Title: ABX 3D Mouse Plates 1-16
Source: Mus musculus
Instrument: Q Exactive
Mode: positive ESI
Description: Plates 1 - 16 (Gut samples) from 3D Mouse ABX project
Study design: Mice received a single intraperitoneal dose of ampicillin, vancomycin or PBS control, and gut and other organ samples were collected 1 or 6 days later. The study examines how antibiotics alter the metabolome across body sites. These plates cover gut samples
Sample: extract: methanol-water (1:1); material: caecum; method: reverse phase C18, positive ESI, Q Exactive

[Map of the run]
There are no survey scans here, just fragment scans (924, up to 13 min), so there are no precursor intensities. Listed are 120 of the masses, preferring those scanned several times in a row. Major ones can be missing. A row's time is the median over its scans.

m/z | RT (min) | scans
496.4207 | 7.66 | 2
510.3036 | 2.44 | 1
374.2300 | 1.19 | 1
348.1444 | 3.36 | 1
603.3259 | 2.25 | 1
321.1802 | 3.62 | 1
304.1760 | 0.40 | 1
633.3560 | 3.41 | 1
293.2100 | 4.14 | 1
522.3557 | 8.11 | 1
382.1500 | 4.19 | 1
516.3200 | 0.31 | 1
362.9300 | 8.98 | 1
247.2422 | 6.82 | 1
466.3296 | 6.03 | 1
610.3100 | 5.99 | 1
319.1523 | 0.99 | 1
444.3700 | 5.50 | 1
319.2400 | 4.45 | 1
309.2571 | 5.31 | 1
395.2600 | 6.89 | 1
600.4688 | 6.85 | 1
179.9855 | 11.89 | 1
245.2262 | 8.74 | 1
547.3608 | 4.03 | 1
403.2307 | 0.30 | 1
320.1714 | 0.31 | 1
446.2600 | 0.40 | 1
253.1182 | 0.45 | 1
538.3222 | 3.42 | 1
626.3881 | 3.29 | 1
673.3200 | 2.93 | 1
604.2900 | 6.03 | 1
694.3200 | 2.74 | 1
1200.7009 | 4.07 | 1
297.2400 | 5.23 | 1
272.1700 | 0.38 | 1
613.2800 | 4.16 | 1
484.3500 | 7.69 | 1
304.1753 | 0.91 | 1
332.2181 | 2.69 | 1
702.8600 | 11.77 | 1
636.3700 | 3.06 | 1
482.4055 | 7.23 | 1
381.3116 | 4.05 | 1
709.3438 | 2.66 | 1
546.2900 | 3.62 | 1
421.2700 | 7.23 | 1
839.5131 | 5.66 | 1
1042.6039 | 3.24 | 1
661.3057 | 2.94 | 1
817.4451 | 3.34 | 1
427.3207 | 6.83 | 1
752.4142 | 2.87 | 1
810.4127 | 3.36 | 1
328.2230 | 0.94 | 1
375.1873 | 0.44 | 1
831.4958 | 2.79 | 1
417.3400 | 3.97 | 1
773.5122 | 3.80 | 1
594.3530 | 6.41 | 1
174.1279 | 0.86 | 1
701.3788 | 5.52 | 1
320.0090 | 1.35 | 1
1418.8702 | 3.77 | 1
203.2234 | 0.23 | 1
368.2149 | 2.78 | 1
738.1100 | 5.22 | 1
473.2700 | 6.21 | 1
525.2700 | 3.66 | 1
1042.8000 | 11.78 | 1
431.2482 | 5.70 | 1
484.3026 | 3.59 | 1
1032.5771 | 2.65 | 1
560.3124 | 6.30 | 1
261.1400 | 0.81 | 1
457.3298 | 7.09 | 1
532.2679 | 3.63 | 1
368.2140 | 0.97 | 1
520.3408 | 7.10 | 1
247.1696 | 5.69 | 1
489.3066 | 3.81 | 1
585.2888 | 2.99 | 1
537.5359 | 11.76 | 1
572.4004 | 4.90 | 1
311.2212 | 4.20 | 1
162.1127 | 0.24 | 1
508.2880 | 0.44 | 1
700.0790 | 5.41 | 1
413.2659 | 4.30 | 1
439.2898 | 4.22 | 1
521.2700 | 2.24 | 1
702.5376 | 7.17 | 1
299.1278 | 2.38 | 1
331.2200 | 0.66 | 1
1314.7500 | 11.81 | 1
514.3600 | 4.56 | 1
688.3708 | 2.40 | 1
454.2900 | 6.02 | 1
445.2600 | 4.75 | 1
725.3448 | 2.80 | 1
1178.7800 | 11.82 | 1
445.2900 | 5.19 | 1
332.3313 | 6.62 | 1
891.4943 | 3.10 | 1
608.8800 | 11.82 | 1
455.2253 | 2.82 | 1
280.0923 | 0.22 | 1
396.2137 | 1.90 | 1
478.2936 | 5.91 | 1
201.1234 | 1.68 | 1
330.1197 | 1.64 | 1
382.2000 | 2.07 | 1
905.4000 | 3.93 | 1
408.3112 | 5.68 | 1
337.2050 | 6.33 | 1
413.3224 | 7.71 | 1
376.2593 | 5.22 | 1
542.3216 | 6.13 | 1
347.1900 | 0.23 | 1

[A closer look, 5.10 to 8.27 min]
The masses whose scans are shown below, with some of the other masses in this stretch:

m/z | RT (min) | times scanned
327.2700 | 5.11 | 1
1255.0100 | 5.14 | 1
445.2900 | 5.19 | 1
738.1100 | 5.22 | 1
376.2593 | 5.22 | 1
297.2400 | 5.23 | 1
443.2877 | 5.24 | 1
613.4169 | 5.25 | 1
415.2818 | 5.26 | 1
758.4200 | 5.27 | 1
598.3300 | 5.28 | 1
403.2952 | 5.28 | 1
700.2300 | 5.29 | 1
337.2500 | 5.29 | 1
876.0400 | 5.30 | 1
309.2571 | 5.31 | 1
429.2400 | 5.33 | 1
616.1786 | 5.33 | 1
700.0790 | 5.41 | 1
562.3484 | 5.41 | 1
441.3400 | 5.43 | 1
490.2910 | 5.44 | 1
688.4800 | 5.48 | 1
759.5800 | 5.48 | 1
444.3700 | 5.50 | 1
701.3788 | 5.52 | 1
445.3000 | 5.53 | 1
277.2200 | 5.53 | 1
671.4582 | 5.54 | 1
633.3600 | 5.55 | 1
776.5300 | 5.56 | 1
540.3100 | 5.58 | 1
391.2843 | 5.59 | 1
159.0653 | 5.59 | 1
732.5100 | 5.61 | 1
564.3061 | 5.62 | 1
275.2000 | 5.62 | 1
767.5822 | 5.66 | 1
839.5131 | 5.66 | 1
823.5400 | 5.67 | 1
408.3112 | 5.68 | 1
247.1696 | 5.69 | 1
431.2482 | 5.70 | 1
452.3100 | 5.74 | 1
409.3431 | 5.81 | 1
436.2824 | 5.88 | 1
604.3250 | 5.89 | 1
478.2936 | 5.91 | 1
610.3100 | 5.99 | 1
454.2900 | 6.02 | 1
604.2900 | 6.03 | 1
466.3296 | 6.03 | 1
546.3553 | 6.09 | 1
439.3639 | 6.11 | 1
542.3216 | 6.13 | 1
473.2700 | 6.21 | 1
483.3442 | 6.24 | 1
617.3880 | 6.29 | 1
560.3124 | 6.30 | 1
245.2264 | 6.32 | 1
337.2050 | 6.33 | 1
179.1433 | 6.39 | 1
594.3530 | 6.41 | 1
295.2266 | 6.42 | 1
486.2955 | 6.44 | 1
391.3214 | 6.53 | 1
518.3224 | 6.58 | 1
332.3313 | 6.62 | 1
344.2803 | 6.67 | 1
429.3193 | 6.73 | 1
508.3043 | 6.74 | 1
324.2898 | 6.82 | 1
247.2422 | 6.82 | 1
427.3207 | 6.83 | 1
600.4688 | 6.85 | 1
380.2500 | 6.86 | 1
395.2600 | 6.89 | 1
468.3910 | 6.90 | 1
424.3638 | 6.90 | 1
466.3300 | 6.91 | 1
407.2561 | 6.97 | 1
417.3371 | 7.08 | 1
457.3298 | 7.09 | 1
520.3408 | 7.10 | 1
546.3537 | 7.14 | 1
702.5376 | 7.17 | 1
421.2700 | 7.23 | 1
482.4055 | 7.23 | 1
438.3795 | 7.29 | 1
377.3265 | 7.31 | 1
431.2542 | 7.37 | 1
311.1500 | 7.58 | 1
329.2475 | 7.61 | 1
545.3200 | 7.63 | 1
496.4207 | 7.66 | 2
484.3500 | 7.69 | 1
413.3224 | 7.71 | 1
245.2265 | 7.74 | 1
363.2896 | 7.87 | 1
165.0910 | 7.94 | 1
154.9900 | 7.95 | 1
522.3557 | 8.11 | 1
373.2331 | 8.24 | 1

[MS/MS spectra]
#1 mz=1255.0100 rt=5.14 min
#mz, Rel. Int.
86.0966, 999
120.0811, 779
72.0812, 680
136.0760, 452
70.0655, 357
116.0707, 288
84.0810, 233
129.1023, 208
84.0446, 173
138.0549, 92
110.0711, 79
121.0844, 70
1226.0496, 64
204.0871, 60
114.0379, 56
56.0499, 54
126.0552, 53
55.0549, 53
Low-mass fragments fit 136.0760 C8H10NO+, 126.0552 C6H8NO2+, 120.0811 C8H10N+, 116.0707 C5H10NO2+, 110.0711 C5H8N3+, 86.0966 C5H12N+, 84.0810 C5H10N+, 84.0446 C4H6NO+, 72.0812 C4H10N+, 70.0655 C4H8N+, 56.0499 C3H6N+, 55.0549 C4H7+. Often a marker: 136.0760 (tyrosine immonium), 120.0811 (phenylalanine immonium), 86.0966 (leucine or isoleucine immonium); isomers are possible. No formula scored well. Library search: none.

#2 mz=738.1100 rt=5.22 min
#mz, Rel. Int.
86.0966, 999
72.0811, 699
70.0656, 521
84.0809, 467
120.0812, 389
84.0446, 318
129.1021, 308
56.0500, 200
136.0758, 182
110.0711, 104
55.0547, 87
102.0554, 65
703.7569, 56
Low-mass fragments fit 120.0812 C8H10N+, 110.0711 C5H8N3+, 102.0554 C4H8NO2+, 86.0966 C5H12N+, 84.0809 C5H10N+, 84.0446 C4H6NO+, 72.0811 C4H10N+, 70.0656 C4H8N+, 56.0500 C3H6N+, 55.0547 C4H7+. Often a marker: 120.0812 (phenylalanine immonium), 86.0966 (leucine or isoleucine immonium), 84.0809 (lysine or pipecolate immonium); isomers are possible. No formula scored well. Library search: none.

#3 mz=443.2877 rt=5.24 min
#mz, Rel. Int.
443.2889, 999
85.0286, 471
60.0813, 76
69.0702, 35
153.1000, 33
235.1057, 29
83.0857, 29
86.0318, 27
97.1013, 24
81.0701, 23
Ion formula probably C26H39N2O4+. This scan alone may not settle the call.
Peak assignments:
60.0813 C3H10N+
69.0702 C5H9+
81.0701 C6H9+
83.0857 C6H11+
85.0286 C4H5O2+
97.1013 C7H13+
443.2889 C26H39N2O4+ (precursor)

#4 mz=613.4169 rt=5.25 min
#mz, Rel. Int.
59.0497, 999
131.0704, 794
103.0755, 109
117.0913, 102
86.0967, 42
Ion formula probably C30H61O12+. This ion alone may not settle the call.
Peak assignments:
59.0497 C3H7O+
103.0755 C5H11O2+
117.0913 C6H13O2+
131.0704 C6H11O3+

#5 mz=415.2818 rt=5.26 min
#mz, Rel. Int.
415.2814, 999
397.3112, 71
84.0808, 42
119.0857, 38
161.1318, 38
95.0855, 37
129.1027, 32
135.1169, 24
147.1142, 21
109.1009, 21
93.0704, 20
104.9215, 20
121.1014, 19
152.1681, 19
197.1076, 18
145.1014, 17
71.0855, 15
Low-mass fragments fit 161.1318 C12H17+, 145.1014 C11H13+, 135.1169 C10H15+, 129.1027 C6H13N2O+, 121.1014 C9H13+, 119.0857 C9H11+, 109.1009 C8H13+, 95.0855 C7H11+, 93.0704 C7H9+, 84.0808 C5H10N+, 71.0855 C5H11+. Often a marker: 84.0808 (lysine or pipecolate immonium); isomers are possible. No formula scored well. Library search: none.

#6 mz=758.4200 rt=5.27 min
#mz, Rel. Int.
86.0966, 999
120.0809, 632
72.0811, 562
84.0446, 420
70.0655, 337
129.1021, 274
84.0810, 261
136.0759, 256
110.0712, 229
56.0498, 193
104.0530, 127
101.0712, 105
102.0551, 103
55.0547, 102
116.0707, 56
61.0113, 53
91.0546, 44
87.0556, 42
Low-mass fragments fit 136.0759 C8H10NO+, 120.0809 C8H10N+, 116.0707 C5H10NO2+, 110.0712 C5H8N3+, 102.0551 C4H8NO2+, 101.0712 C4H9N2O+, 86.0966 C5H12N+, 84.0810 C5H10N+, 84.0446 C4H6NO+, 72.0811 C4H10N+, 70.0655 C4H8N+, 56.0498 C3H6N+, 55.0547 C4H7+. Often a marker: 136.0759 (tyrosine immonium), 120.0809 (phenylalanine immonium), 110.0712 (histidine immonium); isomers are possible. No formula scored well. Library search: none.

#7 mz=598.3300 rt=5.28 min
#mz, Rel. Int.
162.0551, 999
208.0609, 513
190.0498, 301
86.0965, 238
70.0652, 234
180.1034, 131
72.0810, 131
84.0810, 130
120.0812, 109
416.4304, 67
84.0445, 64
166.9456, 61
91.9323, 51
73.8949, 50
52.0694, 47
Low-mass fragments fit 120.0812 C8H10N+, 86.0965 C5H12N+, 84.0810 C5H10N+, 84.0445 C4H6NO+, 72.0810 C4H10N+, 70.0652 C4H8N+. Often a marker: 86.0965 (leucine or isoleucine immonium), 70.0652 (proline immonium); isomers are possible. No formula scored well. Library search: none.

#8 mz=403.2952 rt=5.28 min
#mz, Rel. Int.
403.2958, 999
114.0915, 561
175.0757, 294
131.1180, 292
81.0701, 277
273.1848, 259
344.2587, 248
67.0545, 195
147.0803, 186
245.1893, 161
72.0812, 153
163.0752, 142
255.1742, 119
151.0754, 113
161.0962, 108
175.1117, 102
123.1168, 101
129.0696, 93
Ion formula probably C24H39N2O3+.
Peak assignments:
67.0545 C5H7+
72.0812 C4H10N+
81.0701 C6H9+
114.0915 C6H12NO+
123.1168 C9H15+
129.0696 C10H9+
131.1180 C6H15N2O+
147.0803 C10H11O+
151.0754 C9H11O2+
161.0962 C11H13O+
163.0752 C10H11O2+
175.0757 C11H11O2+
175.1117 C12H15O+
245.1893 C17H25O+
255.1742 C18H23O+
273.1848 C18H25O2+
344.2587 C22H34NO2+
403.2958 C24H39N2O3+ (precursor)

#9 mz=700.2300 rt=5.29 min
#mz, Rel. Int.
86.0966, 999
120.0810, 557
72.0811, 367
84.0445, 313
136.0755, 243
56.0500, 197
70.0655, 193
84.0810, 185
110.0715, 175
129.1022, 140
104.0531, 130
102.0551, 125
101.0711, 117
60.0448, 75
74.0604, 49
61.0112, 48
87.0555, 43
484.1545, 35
Low-mass fragments fit 120.0810 C8H10N+, 102.0551 C4H8NO2+, 101.0711 C4H9N2O+, 86.0966 C5H12N+, 84.0810 C5H10N+, 84.0445 C4H6NO+, 72.0811 C4H10N+, 70.0655 C4H8N+, 60.0448 C2H6NO+, 56.0500 C3H6N+. Often a marker: 120.0810 (phenylalanine immonium), 86.0966 (leucine or isoleucine immonium), 84.0810 (lysine or pipecolate immonium); isomers are possible. No formula scored well. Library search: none.

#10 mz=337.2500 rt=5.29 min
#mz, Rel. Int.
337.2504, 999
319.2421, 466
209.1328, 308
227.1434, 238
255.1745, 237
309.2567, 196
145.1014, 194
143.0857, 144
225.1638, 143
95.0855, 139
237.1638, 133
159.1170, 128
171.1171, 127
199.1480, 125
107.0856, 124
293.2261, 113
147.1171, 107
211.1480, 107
Neutral losses: CO to 309.2567. Low-mass fragments fit 171.1171 C13H15+, 159.1170 C12H15+, 147.1171 C11H15+, 145.1014 C11H13+, 143.0857 C11H11+, 107.0856 C8H11+, 95.0855 C7H11+. No formula scored well. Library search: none.

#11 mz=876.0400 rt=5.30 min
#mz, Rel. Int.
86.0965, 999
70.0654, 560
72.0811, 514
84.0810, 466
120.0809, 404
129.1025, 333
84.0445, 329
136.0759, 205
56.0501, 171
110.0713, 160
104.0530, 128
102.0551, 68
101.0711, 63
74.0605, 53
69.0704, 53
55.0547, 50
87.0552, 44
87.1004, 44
Low-mass fragments fit 136.0759 C8H10NO+, 129.1025 C6H13N2O+, 120.0809 C8H10N+, 110.0713 C5H8N3+, 102.0551 C4H8NO2+, 101.0711 C4H9N2O+, 86.0965 C5H12N+, 84.0810 C5H10N+, 84.0445 C4H6NO+, 74.0605 C3H8NO+, 72.0811 C4H10N+, 70.0654 C4H8N+, 69.0704 C5H9+, 56.0501 C3H6N+, 55.0547 C4H7+. Often a marker: 136.0759 (tyrosine immonium), 120.0809 (phenylalanine immonium), 110.0713 (histidine immonium); isomers are possible. No formula scored well. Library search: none.

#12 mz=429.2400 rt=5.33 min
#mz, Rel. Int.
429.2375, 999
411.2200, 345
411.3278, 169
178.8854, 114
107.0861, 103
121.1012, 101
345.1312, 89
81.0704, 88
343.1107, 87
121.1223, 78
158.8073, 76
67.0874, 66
Low-mass fragments fit 121.1012 C9H13+, 107.0861 C8H11+, 81.0704 C6H9+. No formula scored well. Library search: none.

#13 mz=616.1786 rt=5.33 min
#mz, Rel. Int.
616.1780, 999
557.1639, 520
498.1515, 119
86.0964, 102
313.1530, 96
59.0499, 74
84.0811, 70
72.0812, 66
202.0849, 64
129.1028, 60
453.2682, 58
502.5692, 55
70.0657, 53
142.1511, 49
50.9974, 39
Low-mass fragments fit 129.1028 C6H13N2O+, 86.0964 C5H12N+, 84.0811 C5H10N+, 72.0812 C4H10N+, 70.0657 C4H8N+, 59.0499 C3H7O+. Often a marker: 86.0964 (leucine or isoleucine immonium); isomers are possible. No formula scored well. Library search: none.

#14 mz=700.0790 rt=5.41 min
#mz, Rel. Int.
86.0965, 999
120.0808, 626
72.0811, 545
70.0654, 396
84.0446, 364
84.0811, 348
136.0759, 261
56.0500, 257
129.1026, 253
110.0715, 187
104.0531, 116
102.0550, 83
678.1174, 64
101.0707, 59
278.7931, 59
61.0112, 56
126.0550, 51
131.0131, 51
Low-mass fragments fit 136.0759 C8H10NO+, 129.1026 C6H13N2O+, 120.0808 C8H10N+, 102.0550 C4H8NO2+, 101.0707 C4H9N2O+, 86.0965 C5H12N+, 84.0811 C5H10N+, 84.0446 C4H6NO+, 72.0811 C4H10N+, 70.0654 C4H8N+, 56.0500 C3H6N+. Often a marker: 136.0759 (tyrosine immonium), 120.0808 (phenylalanine immonium), 86.0965 (leucine or isoleucine immonium); isomers are possible. No formula scored well. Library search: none.

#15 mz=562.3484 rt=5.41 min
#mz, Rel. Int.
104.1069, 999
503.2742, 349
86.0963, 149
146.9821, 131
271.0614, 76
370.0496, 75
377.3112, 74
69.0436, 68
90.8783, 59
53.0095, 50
A weak lead: LPC 18:0;O, C26H54NO8P, [M+Na]+.
Peak assignments:
86.0963 C5H12N+
104.1069 C5H14NO+
146.9821 C2H5NaO4P+
503.2742 C23H45NaO8P+

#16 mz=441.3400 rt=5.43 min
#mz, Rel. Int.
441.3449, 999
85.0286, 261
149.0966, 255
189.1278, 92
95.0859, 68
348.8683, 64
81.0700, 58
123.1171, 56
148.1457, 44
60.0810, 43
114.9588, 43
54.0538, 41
A weak lead: CAR 18:2;O, C25H45NO5, [M+H]+. The selected precursor is its M+1 isotope peak.

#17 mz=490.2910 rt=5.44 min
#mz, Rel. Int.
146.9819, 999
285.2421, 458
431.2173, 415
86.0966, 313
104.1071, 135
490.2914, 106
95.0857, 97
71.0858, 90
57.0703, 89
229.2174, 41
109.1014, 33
A weak lead: LPC 14:0, C22H46NO7P, [M+Na]+.
Peak assignments:
57.0703 C4H9+
71.0858 C5H11+
86.0966 C5H12N+
95.0857 C7H11+
104.1071 C5H14NO+
146.9819 C2H5NaO4P+
229.2174 C14H29O2+
285.2421 C17H33O3+
431.2173 C19H37NaO7P+
490.2914 C22H46NNaO7P+ (precursor)

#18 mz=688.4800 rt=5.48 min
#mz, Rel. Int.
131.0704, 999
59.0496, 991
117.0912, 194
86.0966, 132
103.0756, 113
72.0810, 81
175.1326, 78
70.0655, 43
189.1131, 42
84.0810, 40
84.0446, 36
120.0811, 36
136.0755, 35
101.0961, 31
Ion formula probably C33H70NO13+. This scan alone may not settle the call.
Peak assignments:
59.0496 C3H7O+
103.0756 C5H11O2+
117.0912 C6H13O2+
131.0704 C6H11O3+
175.1326 C9H19O3+
189.1131 C9H17O4+

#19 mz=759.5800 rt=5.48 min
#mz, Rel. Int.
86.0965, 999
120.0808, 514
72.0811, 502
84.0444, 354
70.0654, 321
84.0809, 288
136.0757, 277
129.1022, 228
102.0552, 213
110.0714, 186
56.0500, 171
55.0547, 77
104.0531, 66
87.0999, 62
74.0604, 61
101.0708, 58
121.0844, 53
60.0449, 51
Low-mass fragments fit 120.0808 C8H10N+, 102.0552 C4H8NO2+, 101.0708 C4H9N2O+, 86.0965 C5H12N+, 84.0809 C5H10N+, 84.0444 C4H6NO+, 74.0604 C3H8NO+, 72.0811 C4H10N+, 70.0654 C4H8N+, 60.0449 C2H6NO+, 56.0500 C3H6N+, 55.0547 C4H7+. Often a marker: 120.0808 (phenylalanine immonium), 86.0965 (leucine or isoleucine immonium), 84.0809 (lysine or pipecolate immonium); isomers are possible. No formula scored well. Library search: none.

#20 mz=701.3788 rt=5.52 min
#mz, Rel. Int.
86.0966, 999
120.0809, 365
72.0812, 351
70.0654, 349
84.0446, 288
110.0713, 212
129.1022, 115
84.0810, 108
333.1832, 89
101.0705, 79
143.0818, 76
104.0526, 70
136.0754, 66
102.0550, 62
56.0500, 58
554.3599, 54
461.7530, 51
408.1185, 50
Low-mass fragments fit 143.0818 C6H11N2O2+, 120.0809 C8H10N+, 110.0713 C5H8N3+, 102.0550 C4H8NO2+, 101.0705 C4H9N2O+, 86.0966 C5H12N+, 84.0810 C5H10N+, 84.0446 C4H6NO+, 72.0812 C4H10N+, 70.0654 C4H8N+, 56.0500 C3H6N+. Often a marker: 120.0809 (phenylalanine immonium), 110.0713 (histidine immonium), 86.0966 (leucine or isoleucine immonium); isomers are possible. No formula scored well. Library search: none.

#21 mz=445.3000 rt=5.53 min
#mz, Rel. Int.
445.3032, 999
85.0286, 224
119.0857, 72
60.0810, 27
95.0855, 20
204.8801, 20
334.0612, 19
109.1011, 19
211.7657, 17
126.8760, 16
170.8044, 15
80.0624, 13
Low-mass fragments fit 119.0857 C9H11+, 109.1011 C8H13+, 95.0855 C7H11+, 85.0286 C4H5O2+, 60.0810 C3H10N+. Often a marker: 85.0286 (the acylcarnitine marker); isomers are possible. No formula scored well. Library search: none.

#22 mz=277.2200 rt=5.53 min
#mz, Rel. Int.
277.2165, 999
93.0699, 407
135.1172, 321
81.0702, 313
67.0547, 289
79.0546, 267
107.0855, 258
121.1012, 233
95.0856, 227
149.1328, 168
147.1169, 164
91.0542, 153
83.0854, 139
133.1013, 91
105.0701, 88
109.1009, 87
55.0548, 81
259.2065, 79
Low-mass fragments fit 67.0547 C5H7+, 55.0548 C4H7+. Candidate ion formulas, none certain: C15H33O2S+, score 0.13. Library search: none.

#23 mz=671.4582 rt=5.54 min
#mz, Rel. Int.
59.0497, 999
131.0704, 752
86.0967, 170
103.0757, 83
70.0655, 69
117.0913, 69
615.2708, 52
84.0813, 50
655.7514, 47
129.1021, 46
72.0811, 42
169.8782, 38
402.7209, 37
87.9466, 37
Low-mass fragments fit 117.0913 C6H13O2+, 103.0757 C5H11O2+, 86.0967 C5H12N+, 70.0655 C4H8N+, 59.0497 C3H7O+. Often a marker: 86.0967 (leucine or isoleucine immonium); isomers are possible. Candidate ion formulas, none certain: C34H63N4O9+, score 0.11. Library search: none.

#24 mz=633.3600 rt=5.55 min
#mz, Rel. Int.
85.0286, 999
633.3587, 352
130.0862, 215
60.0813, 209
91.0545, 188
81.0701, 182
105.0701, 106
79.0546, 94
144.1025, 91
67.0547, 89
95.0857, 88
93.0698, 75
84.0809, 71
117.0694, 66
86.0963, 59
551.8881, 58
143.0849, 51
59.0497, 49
Low-mass fragments fit 144.1025 C7H14NO2+, 143.0849 C11H11+, 117.0694 C9H9+, 105.0701 C8H9+, 95.0857 C7H11+, 93.0698 C7H9+, 91.0545 C7H7+, 86.0963 C5H12N+, 85.0286 C4H5O2+, 84.0809 C5H10N+, 81.0701 C6H9+, 79.0546 C6H7+, 67.0547 C5H7+, 60.0813 C3H10N+. Often a marker: 91.0545 (benzyl or tropylium), 85.0286 (the acylcarnitine marker); isomers are possible. Candidate ion formulas, none certain: C30H53N2O12+, score 0.11. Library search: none.

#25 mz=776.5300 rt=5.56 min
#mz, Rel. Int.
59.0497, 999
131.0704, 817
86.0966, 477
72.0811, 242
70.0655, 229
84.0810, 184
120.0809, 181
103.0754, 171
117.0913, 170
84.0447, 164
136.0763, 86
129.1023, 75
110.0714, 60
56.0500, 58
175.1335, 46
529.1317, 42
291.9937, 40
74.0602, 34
Low-mass fragments fit 136.0763 C8H10NO+, 131.0704 C6H11O3+, 120.0809 C8H10N+, 117.0913 C6H13O2+, 110.0714 C5H8N3+, 86.0966 C5H12N+, 84.0810 C5H10N+, 84.0447 C4H6NO+, 72.0811 C4H10N+, 70.0655 C4H8N+, 59.0497 C3H7O+, 56.0500 C3H6N+. Often a marker: 120.0809 (phenylalanine immonium), 86.0966 (leucine or isoleucine immonium), 84.0810 (lysine or pipecolate immonium); isomers are possible. No formula scored well. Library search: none.

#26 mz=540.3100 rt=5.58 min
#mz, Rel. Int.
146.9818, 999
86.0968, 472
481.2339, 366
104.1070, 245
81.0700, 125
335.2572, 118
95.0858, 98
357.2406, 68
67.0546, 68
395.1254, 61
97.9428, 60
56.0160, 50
A weak lead: LPC 18:3, C26H48NO7P, [M+Na]+.
Peak assignments:
67.0546 C5H7+
81.0700 C6H9+
86.0968 C5H12N+
95.0858 C7H11+
104.1070 C5H14NO+
146.9818 C2H5NaO4P+
481.2339 C23H39NaO7P+

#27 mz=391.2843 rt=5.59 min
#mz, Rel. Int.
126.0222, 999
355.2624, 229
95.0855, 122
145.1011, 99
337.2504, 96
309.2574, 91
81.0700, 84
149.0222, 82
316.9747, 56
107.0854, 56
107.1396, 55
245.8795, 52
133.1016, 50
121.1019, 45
Ion formula C24H39O4+; adduct and structure open. Some main peaks are unassigned, so the spectrum may be mixed.

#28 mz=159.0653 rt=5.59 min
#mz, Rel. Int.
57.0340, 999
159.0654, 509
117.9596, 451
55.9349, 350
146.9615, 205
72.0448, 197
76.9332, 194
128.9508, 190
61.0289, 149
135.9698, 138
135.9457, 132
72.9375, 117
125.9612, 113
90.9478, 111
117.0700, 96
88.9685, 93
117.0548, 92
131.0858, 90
Ion C7H11O4+, likely [M+H]+ of C7H10O4; structure open.

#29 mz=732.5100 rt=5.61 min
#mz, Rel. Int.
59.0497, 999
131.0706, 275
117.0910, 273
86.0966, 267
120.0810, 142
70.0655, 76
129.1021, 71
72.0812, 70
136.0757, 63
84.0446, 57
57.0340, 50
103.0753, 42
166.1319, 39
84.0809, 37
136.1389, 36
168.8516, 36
Low-mass fragments fit 131.0706 C6H11O3+, 120.0810 C8H10N+, 86.0966 C5H12N+, 84.0446 C4H6NO+, 72.0812 C4H10N+, 70.0655 C4H8N+, 59.0497 C3H7O+. Often a marker: 86.0966 (leucine or isoleucine immonium); isomers are possible. No formula scored well. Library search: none.

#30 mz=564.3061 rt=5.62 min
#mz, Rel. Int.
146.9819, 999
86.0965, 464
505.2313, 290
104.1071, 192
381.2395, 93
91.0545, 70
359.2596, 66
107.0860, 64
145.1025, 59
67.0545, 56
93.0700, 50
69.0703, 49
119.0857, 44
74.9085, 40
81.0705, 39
Neutral losses: C3H9N to 505.2313. Candidate ion formulas, none certain: C28H48NNaO7P+, score 0.74. Top candidate: [M+Na]+ of C28H48NO7P. Under C28H48NNaO7P+: assigned ions: 505.2313 C25H39NaO7P+, 359.2596 C23H35O3+, 146.9819 C2H5NaO4P+, 119.0857 C9H11+, 107.0860 C8H11+, 104.1071 C5H14NO+, 93.0700 C7H9+, 91.0545 C7H7+, 86.0965 C5H12N+, 69.0703 C5H9+, 67.0545 C5H7+. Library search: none.

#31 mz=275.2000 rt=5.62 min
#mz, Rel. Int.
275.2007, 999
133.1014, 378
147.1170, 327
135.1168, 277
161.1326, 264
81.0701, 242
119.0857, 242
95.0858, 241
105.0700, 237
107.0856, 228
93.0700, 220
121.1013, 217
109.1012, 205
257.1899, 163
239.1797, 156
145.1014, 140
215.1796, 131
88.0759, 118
Neutral losses: H2O to 257.1899, 2 H2O to 239.1797, C2H4O2 to 215.1796. Low-mass fragments fit 161.1326 C12H17+, 147.1170 C11H15+, 145.1014 C11H13+, 135.1168 C10H15+, 133.1014 C10H13+, 121.1013 C9H13+, 119.0857 C9H11+, 109.1012 C8H13+, 107.0856 C8H11+, 105.0700 C8H9+, 95.0858 C7H11+, 93.0700 C7H9+, 81.0701 C6H9+. No formula scored well. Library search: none.

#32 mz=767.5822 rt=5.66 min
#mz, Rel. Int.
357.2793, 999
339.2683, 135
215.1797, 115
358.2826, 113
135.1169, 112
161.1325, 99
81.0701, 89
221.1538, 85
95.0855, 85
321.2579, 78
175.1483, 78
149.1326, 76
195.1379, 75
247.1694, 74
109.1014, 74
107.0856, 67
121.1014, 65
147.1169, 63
Tentatively CC(CCC(=O)OC1CCC2(C)C(CCC3C2CC(O)C2(C)C(C(C)CCC(=O)O)CCC32)C1)C1CCC2C3CCC4CC(O)CCC4(C)C3CC(O)C12C or a related isomer (C48H78O7, [M+H]+). Class: Steroids and steroid derivatives.
Peak assignments:
81.0701 C6H9+
95.0855 C7H11+
107.0856 C8H11+
109.1014 C8H13+
121.1014 C9H13+
135.1169 C10H15+
147.1169 C11H15+
149.1326 C11H17+
161.1325 C12H17+
175.1483 C13H19+
195.1379 C12H19O2+
215.1797 C16H23+
221.1538 C14H21O2+
247.1694 C16H23O2+
321.2579 C24H33+
339.2683 C24H35O+
357.2793 C24H37O2+

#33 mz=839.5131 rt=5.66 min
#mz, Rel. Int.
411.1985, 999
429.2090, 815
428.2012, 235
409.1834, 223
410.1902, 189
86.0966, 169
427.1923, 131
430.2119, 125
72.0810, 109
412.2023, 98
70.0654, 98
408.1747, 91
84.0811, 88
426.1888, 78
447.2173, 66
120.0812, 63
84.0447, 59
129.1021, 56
Low-mass fragments fit 120.0812 C8H10N+, 86.0966 C5H12N+, 84.0811 C5H10N+, 84.0447 C4H6NO+, 72.0810 C4H10N+, 70.0654 C4H8N+. Often a marker: 86.0966 (leucine or isoleucine immonium); isomers are possible. No formula scored well. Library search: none.

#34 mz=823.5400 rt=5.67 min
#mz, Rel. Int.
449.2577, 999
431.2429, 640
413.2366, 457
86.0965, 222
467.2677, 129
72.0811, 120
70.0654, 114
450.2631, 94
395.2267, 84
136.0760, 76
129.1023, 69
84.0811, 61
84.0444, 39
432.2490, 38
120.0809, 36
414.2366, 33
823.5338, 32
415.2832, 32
Low-mass fragments fit 136.0760 C8H10NO+, 86.0965 C5H12N+, 84.0811 C5H10N+, 72.0811 C4H10N+, 70.0654 C4H8N+. Often a marker: 86.0965 (leucine or isoleucine immonium); isomers are possible. No formula scored well. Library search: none.

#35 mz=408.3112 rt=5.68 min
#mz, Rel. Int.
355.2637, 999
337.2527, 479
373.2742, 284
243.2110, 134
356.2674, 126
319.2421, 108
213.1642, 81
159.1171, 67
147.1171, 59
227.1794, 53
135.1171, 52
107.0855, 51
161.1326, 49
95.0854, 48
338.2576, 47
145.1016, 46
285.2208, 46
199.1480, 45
Tentatively 7alpha-hydroxy-3-oxo-5beta-cholan-24-oate, CC(CCC(=O)O)C1CCC2C3C(O)CC4CC(=O)CCC4(C)C3CCC12C or a related isomer (C24H38O4, [M+NH4]+). Class: Steroids and steroid derivatives.
Peak assignments:
95.0854 C7H11+
107.0855 C8H11+
135.1171 C10H15+
145.1016 C11H13+
147.1171 C11H15+
159.1171 C12H15+
161.1326 C12H17+
199.1480 C15H19+
213.1642 C16H21+
243.2110 C18H27+
319.2421 C24H31+
337.2527 C24H33O+
355.2637 C24H35O2+
373.2742 C24H37O3+

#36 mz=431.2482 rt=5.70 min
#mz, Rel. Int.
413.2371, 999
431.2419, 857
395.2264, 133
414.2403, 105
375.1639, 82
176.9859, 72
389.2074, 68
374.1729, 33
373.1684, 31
Neutral losses: H2O to 413.2371, 2 H2O to 395.2264. No formula scored well. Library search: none.

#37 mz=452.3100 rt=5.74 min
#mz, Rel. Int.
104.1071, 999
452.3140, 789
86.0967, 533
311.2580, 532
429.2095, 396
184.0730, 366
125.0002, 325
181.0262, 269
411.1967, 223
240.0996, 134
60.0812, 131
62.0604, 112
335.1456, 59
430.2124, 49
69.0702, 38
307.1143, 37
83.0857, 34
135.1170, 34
Low-mass fragments fit 104.1071 C5H14NO+, 86.0967 C5H12N+, 62.0604 C2H8NO+, 60.0812 C3H10N+. Often a marker: 104.1071 (choline); isomers are possible. No formula scored well. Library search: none.

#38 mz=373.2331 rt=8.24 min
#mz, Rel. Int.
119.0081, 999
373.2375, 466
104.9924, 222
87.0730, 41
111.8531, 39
Ion formula probably C21H34NaO4+. This ion alone may not settle the call. Some main peaks are unassigned, so the spectrum may be mixed.

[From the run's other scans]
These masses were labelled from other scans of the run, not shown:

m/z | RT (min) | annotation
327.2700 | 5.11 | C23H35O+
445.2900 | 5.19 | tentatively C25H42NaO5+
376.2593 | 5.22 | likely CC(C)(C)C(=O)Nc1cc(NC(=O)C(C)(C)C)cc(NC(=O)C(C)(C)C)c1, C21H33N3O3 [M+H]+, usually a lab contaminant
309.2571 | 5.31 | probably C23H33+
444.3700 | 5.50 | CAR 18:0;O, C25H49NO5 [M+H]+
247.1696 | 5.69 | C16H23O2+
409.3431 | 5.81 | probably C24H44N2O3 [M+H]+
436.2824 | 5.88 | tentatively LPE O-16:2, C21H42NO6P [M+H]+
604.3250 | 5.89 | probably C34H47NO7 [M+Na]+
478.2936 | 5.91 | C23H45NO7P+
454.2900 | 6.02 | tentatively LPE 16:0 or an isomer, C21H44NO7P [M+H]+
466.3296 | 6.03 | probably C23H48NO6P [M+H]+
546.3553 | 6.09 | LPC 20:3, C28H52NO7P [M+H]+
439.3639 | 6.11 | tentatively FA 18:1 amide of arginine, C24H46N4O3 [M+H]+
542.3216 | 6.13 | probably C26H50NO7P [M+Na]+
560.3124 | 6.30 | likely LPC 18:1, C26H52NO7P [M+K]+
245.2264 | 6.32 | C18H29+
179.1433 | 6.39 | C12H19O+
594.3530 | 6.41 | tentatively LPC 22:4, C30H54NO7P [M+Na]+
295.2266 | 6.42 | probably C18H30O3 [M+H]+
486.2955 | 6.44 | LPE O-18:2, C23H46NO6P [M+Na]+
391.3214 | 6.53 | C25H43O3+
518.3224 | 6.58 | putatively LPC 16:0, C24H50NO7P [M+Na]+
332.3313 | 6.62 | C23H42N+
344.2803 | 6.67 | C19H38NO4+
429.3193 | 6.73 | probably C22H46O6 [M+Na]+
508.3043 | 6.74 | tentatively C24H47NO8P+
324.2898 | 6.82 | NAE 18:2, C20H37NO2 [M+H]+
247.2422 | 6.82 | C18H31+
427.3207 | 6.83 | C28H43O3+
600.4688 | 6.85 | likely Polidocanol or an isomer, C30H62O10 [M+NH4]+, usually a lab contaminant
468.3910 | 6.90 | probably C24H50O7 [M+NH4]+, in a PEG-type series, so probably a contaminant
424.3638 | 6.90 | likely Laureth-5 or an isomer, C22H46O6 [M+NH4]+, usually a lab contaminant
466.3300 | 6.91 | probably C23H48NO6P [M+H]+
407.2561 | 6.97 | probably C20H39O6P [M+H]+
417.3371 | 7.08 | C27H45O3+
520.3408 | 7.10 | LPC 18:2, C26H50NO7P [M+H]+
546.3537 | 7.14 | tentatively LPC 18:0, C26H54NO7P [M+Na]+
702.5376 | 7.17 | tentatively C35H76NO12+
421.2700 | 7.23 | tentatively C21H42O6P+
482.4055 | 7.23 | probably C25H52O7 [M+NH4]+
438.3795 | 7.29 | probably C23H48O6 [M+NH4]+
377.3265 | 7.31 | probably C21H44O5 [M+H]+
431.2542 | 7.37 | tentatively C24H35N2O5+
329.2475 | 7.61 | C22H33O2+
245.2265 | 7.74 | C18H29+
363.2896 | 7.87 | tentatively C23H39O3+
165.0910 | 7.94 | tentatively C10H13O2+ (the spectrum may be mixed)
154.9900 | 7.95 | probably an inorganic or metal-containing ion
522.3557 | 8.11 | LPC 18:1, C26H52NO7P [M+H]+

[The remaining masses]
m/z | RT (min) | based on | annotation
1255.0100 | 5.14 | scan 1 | not assigned
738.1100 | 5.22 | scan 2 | not assigned
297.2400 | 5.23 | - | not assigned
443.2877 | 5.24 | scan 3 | tentatively C26H39N2O4+
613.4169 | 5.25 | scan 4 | tentatively C30H61O12+
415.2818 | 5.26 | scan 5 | not assigned
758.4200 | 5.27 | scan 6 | not assigned
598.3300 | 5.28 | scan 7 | not assigned
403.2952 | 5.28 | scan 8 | tentatively C24H39N2O3+
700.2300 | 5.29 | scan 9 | not assigned
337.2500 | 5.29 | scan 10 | not assigned
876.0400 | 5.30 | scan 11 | not assigned
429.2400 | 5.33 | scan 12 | not assigned
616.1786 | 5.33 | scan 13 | not assigned
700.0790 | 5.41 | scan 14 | not assigned
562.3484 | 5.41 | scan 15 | tentatively LPC 18:0;O, C26H54NO8P [M+Na]+
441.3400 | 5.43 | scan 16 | perhaps an isotope peak of C25H46NO5+
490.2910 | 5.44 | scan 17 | tentatively LPC 14:0, C22H46NO7P [M+Na]+
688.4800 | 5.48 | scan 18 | tentatively C33H70NO13+
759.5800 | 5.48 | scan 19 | not assigned
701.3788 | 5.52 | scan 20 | not assigned
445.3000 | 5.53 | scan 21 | not assigned
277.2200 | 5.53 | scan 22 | not assigned
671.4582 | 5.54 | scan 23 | not assigned
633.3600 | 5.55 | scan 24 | not assigned
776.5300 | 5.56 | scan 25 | not assigned
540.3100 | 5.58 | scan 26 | tentatively LPC 18:3, C26H48NO7P [M+Na]+
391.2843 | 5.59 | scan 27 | probably C24H39O4+ (the spectrum may be mixed)
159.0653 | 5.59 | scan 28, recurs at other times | probably C7H10O4 [M+H]+ (perhaps background, or a peak's tail)
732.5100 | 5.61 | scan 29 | not assigned
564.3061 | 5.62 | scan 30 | not assigned
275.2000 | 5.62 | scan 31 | not assigned
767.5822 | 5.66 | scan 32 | tentatively CC(CCC(=O)OC1CCC2(C)C(CCC3C2CC(O)C2(C)C(C(C)CCC(=O)O)CCC32)C1)C1CCC2C3CCC4CC(O)CCC4(C)C3CC(O)C12C or an isomer, C48H78O7 [M+H]+
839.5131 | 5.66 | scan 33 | not assigned
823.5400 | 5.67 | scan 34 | not assigned
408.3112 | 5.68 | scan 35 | tentatively 7alpha-hydroxy-3-oxo-5beta-cholan-24-oate or an isomer, C24H38O4 [M+NH4]+
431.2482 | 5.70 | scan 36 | not assigned
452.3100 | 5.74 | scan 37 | not assigned
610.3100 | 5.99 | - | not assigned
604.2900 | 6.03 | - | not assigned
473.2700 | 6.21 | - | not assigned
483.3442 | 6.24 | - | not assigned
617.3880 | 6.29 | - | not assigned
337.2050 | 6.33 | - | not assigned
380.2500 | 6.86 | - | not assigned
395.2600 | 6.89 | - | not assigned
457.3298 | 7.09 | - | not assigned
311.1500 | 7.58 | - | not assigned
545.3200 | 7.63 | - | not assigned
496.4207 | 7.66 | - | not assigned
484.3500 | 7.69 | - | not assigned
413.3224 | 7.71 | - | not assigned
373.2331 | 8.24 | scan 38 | tentatively C21H34NaO4+ (the spectrum may be mixed)